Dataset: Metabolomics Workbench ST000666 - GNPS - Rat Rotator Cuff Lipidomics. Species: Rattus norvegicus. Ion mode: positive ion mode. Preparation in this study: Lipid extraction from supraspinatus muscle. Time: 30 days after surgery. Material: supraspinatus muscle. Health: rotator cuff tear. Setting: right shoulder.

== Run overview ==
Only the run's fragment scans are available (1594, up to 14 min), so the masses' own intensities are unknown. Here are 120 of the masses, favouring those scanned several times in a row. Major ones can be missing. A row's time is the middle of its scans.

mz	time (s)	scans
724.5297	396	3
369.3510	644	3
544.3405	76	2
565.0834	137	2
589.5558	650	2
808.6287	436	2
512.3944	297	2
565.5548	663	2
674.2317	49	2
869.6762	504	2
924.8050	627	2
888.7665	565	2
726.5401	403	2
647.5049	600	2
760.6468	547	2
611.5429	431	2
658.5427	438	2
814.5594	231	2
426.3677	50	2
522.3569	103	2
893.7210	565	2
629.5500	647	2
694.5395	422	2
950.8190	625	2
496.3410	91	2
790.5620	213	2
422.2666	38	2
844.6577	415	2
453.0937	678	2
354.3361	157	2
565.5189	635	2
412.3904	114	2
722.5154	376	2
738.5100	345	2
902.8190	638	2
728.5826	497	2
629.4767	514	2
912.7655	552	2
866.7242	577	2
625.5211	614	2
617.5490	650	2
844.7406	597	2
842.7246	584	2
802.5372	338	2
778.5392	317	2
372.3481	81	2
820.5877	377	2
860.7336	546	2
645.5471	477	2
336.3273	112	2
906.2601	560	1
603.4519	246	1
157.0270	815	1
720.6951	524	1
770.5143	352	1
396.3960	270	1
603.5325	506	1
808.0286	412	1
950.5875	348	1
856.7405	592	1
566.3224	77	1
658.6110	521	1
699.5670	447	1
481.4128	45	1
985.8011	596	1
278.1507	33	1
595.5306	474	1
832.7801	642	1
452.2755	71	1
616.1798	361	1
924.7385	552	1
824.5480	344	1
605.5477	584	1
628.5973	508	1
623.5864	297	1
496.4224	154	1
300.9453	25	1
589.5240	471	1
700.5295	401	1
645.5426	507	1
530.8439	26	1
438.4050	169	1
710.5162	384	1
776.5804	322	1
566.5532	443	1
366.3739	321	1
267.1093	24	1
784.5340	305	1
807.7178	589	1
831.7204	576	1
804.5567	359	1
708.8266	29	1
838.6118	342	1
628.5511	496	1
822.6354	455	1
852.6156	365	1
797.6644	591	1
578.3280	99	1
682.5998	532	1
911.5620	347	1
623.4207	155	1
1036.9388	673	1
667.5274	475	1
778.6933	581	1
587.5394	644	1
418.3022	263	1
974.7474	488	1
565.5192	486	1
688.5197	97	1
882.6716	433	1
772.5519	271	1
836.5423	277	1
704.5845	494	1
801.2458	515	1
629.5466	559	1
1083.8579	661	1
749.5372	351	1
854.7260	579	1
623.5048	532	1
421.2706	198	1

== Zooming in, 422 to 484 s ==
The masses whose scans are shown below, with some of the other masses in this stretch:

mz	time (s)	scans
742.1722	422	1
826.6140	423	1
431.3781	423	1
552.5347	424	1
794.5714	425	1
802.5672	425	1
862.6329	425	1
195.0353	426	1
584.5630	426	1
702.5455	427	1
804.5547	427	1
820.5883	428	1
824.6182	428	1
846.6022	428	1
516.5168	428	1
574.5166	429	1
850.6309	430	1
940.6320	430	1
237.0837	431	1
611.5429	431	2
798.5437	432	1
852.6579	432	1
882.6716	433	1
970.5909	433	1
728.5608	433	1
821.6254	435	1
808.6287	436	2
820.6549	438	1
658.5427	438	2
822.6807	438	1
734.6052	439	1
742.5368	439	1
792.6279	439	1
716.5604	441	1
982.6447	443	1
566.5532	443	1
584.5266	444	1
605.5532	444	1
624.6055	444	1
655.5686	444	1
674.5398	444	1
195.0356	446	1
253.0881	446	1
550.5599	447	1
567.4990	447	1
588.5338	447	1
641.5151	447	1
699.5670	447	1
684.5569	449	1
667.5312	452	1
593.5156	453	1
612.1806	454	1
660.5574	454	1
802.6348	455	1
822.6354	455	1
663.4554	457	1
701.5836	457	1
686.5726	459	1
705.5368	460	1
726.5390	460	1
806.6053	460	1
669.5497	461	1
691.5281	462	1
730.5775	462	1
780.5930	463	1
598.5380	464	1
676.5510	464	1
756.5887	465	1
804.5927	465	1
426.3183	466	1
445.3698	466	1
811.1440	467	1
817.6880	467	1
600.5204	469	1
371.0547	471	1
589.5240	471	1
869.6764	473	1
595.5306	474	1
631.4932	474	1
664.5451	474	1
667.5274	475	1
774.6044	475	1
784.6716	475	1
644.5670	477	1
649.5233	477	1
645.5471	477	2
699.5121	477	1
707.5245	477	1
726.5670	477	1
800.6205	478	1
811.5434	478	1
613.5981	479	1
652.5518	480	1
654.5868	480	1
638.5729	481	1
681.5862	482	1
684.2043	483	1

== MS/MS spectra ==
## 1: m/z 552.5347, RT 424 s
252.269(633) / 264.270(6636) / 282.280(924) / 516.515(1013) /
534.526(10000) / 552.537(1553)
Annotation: Peaks explained: 534.526 C35H68NO2+, 264.270 C18H34N+. [M+H]+ of Cer 18:1;O2/17:0, C35H69NO3 (rule-based lipid annotation). Double-bond positions are not determined.

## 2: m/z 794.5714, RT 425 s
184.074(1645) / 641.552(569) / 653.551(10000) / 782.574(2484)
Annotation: Mass differences fit C2H8NO4P to 653.551. Assigned product ions: 641.552 C42H73O4+, 184.074 C5H15NO4P+. Tentative composition C45H81NO8P+.

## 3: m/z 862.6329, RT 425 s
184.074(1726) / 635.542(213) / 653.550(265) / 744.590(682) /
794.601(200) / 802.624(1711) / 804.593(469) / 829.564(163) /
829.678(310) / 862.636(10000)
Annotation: Fragment formulas: 804.593 C47H83NO7P+, 184.074 C5H15NO4P+. Fragments are those of a phosphatidylcholine. Mass fits PC 42:6, C50H88NO8P, as [M+H]+.

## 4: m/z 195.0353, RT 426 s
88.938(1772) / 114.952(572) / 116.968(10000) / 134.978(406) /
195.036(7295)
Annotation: Likely inorganic or metal-containing ion.

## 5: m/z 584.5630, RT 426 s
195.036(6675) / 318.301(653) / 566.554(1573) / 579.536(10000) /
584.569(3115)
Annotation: Mass differences fit H2O to 566.554. Fragments: 566.554 C36H72NO3+, 318.301 C18H40NO3+. Tentative composition C36H74NO4+. Much of the strong signal is not assigned to this ion.

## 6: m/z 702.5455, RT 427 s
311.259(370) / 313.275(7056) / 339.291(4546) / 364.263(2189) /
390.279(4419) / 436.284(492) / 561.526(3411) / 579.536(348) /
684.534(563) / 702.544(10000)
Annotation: Fragment formulas: 339.291 C21H39O3+, 313.275 C19H37O3+. The ion is C39H77NO7P+.

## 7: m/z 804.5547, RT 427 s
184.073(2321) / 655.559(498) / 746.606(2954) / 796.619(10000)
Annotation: Tentative composition C46H79NO8P+. Much of the strong signal is not assigned to this ion.

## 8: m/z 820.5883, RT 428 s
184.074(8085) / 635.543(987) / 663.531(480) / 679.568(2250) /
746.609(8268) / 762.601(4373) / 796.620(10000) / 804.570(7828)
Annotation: Mass differences fit C2H8NO4P to 679.568. Tentative composition C47H83NO8P+.

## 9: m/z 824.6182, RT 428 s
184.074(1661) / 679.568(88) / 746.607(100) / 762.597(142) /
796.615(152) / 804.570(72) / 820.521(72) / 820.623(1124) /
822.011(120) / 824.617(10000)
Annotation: The ion is C47H87NO8P+.

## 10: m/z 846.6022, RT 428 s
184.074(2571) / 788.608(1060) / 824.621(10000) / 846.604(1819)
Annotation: The ion is C47H86NNaO8P+. Another ion of the same compound would help confirm this. Much of the strong signal is not assigned to this ion.

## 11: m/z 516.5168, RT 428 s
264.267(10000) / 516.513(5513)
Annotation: Comes out with scan 1, and the two masses fit one molecule, C35H69NO3, as [M+H]+ there and [M+H-2H2O]+ here. The ion is then C35H66NO+.

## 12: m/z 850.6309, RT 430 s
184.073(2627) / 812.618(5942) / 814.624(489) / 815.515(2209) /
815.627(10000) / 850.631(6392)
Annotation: Tentative composition C49H89NO8P+. A better scan would help confirm this.

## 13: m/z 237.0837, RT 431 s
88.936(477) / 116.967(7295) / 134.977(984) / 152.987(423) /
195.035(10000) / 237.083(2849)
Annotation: Likely inorganic or metal-containing ion.

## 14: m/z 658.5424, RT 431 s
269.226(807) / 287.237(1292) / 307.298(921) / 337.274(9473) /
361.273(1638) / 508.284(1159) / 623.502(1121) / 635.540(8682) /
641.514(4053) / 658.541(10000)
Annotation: Assigned ions: 641.514 C41H69O5+, 337.274 C21H37O3+. Level 3: DG 18:2_20:4 | C41H68O5 | [M+NH4]+.

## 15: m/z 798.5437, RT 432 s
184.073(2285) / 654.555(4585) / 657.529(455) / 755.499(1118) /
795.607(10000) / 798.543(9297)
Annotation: Tentative composition C47H77NO7P+. A better scan would help confirm this.

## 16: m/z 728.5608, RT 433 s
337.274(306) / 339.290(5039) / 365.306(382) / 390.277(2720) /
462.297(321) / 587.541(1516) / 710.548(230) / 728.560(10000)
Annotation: Fragment formulas: 587.541 C39H71O3+, 365.306 C23H41O3+, 339.290 C21H39O3+. The ion is C41H79NO7P+.

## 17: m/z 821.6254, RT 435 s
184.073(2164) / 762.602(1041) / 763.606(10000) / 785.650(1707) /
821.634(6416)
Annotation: Tentative composition C48H87NO7P+. The selected precursor is its M+1 isotope peak.

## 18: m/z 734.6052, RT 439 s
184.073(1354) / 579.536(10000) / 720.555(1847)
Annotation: Tentative composition C41H85NO7P+. A better scan would help confirm this.

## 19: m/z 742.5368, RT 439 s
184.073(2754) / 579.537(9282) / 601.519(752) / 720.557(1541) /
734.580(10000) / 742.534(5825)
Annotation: Tentative composition C39H78NNaO8P+. A better scan would help confirm this.

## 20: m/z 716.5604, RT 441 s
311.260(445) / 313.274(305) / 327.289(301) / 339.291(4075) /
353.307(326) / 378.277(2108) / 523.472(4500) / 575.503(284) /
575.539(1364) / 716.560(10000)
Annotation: Fragment formulas: 523.472 C33H63O4+, 339.291 C21H39O3+. C40H79NO7P+; most likely C40H78NO7P as [M+H]+. No structure assigned.

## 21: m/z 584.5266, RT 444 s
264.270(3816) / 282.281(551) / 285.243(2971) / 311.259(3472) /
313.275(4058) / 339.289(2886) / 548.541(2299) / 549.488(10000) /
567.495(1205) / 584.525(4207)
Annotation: Assigned ions: 549.488 C35H65O4+, 313.275 C19H37O3+, 264.270 C18H34N+. The ion is C35H70NO5+.

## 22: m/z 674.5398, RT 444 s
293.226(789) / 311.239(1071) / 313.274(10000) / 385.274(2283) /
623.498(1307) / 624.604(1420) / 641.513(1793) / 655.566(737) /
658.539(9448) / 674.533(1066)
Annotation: Candidate ion formulas, none certain: C41H72NO6+, score 0.11.

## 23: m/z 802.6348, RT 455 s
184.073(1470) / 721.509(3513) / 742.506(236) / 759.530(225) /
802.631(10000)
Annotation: The ion is C45H89NO8P+.

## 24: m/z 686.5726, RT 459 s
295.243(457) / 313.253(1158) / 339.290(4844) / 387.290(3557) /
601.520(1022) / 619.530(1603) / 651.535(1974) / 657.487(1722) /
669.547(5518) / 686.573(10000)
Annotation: Fragment formulas: 669.547 C43H73O5+, 339.290 C21H39O3+. diacylglycerol; DG 18:1_22:5; C43H72O5; [M+NH4]+.

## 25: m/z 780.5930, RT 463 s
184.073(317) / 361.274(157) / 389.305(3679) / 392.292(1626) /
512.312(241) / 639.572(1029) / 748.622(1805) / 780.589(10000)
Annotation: Fragment formulas: 639.572 C43H75O3+, 392.292 C20H43NO4P+, 389.305 C25H41O3+. The ion is C45H83NO7P+.

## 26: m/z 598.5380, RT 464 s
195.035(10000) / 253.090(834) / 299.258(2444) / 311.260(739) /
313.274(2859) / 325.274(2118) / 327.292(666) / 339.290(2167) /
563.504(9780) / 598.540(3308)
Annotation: Fragments: 563.504 C36H67O4+, 313.274 C19H37O3+. The ion is C36H72NO5+. Class: Glycerolipids.

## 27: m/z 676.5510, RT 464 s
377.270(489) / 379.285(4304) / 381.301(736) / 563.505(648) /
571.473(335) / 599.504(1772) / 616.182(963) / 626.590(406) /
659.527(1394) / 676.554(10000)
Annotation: The ion is C41H74NO6+.

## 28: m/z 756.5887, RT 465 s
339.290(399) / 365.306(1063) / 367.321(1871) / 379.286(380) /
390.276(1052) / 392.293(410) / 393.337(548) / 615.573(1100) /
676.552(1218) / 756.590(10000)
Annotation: Fragment formulas: 615.573 C41H75O3+, 367.321 C23H43O3+. The ion is C43H83NO7P+. Class: Glycerophospholipids.

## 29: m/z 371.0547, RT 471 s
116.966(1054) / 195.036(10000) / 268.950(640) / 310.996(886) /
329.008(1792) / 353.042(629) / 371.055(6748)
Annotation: Likely metal adduct ion.

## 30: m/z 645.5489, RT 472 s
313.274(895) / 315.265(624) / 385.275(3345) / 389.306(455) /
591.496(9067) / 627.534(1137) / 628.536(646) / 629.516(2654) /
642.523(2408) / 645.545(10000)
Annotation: Tentative composition C41H73O5+.

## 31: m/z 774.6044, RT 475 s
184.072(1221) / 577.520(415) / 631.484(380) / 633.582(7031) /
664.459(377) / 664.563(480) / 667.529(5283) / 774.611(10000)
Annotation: Fragment formulas: 667.529 C36H76O8P+, 664.563 C37H79NO6P+, 633.582 C41H77O4+, 184.072 C5H15NO4P+. Formula only (level 4): ion C43H85NO8P+; adduct uncertain.

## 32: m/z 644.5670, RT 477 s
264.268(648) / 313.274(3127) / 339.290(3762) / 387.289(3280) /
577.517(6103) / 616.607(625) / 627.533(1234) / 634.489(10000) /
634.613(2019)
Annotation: Tentative composition C41H74NO4+. A better scan would help confirm this.

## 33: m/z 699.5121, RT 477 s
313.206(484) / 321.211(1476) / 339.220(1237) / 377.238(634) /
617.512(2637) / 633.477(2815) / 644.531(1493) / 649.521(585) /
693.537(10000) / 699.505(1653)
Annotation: Likely inorganic or metal-containing ion.

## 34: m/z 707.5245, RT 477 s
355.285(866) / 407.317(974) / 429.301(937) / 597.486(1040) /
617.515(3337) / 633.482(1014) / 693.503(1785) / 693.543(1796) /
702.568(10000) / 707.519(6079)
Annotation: Tentative composition C43H72NaO6+. Another ion of the same compound would help confirm this.

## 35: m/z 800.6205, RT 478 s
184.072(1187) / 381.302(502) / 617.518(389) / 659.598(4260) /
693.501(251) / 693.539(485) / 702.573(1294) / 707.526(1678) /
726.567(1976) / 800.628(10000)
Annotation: Assigned ions: 659.598 C43H79O4+, 381.302 C23H41O4+. Formula only (level 4): ion C45H87NO8P+; adduct uncertain.

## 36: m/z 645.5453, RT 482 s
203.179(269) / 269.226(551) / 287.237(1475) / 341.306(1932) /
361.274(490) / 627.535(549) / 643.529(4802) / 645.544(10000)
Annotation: Mass differences fit H2O to 627.535. Fragments: 627.535 C41H71O4+, 361.274 C23H37O3+, 341.306 C21H41O3+, 287.237 C20H31O+, 269.226 C20H29+, 203.179 C15H23+. Tentative composition C41H73O5+.

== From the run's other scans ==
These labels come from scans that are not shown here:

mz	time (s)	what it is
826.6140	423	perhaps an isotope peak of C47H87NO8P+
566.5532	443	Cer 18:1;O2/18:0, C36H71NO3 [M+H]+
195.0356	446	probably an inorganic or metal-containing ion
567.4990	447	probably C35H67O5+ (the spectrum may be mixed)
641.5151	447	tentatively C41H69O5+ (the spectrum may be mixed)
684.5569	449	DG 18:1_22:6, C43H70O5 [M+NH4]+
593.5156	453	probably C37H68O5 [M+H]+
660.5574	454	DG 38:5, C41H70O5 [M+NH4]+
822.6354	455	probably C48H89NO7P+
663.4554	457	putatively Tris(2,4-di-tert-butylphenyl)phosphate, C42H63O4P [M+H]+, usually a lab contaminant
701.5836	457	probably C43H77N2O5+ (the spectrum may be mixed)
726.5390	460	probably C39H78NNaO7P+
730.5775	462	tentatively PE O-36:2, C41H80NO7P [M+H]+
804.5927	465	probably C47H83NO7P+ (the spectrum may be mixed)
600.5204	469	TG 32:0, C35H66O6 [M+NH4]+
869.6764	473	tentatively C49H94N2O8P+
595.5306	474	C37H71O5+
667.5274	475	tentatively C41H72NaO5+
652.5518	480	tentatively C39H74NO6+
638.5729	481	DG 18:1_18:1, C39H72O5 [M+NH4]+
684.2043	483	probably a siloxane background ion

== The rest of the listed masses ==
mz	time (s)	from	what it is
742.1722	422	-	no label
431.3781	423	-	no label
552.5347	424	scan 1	Cer 18:1;O2/17:0, C35H69NO3 [M+H]+
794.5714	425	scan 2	tentatively C45H81NO8P+
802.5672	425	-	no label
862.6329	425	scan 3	PC 42:6, C50H88NO8P [M+H]+
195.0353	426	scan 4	probably an inorganic or metal-containing ion
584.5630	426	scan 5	tentatively C36H74NO4+ (the spectrum may be mixed)
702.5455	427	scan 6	C39H77NO7P+
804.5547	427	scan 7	tentatively C46H79NO8P+ (the spectrum may be mixed)
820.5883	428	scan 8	tentatively C47H83NO8P+
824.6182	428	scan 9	C47H87NO8P+
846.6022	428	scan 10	probably C47H86NNaO8P+ (the spectrum may be mixed)
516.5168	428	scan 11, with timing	probably [M+H-2H2O]+ of the molecule that gives 552.5347 (Cer 18:1;O2/17:0)
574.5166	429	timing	probably [M+Na]+ of the molecule that gives 552.5347 (Cer 18:1;O2/17:0)
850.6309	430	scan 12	tentatively C49H89NO8P+
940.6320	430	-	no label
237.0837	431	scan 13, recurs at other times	probably an inorganic or metal-containing ion (perhaps background, or a peak's tail)
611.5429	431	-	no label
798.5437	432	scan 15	tentatively C47H77NO7P+
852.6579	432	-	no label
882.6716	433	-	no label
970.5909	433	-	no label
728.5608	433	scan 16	C41H79NO7P+
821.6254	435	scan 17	perhaps an isotope peak of C48H87NO7P+
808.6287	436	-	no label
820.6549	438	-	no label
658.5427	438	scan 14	DG 18:2_20:4, C41H68O5 [M+NH4]+
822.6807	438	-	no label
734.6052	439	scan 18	tentatively C41H85NO7P+
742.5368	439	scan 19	tentatively C39H78NNaO8P+
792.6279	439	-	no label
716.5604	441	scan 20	probably C40H78NO7P [M+H]+
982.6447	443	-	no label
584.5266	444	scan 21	C35H70NO5+
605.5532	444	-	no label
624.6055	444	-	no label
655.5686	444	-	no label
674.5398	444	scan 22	no label
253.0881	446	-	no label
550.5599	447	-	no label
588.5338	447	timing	probably [M+Na]+ of the molecule that gives 566.5532 (Cer 18:1;O2/18:0)
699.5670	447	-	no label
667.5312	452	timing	probably [M+H]+ of the molecule that gives 684.5569 (DG 18:1_22:6)
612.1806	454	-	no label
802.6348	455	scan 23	probably C45H89NO8P+
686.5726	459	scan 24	DG 18:1_22:5, C43H72O5 [M+NH4]+
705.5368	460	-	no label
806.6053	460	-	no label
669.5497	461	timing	probably [M+H]+ of the molecule that gives 686.5726 (DG 18:1_22:5)
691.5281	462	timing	probably [M+Na]+ of the molecule that gives 686.5726 (DG 18:1_22:5)
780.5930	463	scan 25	C45H83NO7P+
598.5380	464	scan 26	C36H72NO5+
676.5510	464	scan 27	C41H74NO6+
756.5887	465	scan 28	C43H83NO7P+
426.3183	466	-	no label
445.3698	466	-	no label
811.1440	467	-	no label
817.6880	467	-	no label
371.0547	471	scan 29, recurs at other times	probably a metal adduct ion (perhaps background, or a peak's tail)
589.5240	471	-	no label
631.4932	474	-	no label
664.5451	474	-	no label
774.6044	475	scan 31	C43H85NO8P+
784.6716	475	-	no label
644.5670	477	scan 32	tentatively C41H74NO4+
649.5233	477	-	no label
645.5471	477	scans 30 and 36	tentatively C41H73O5+
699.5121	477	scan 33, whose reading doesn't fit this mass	no label
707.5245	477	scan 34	tentatively C43H72NaO6+
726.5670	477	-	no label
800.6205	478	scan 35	C45H87NO8P+
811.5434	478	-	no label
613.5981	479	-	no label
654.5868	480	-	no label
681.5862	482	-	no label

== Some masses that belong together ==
- At 424 s, 3 masses probably come from one molecule, Cer 18:1;O2/17:0 (C35H69NO3): 552.5347 [M+H]+, 574.5166 [M+Na]+ and 516.5168 [M+H-2H2O]+.
- At 443 s, 2 masses probably come from one molecule, Cer 18:1;O2/18:0 (C36H71NO3): 566.5532 [M+H]+ and 588.5338 [M+Na]+.
- At 449 s, 2 masses probably come from one molecule, DG 18:1_22:6 (C43H70O5): 684.5569 [M+NH4]+ and 667.5312 [M+H]+.
- At 459 s, 3 masses probably come from one molecule, DG 18:1_22:5 (C43H72O5): 686.5726 [M+NH4]+, 669.5497 [M+H]+ and 691.5281 [M+Na]+.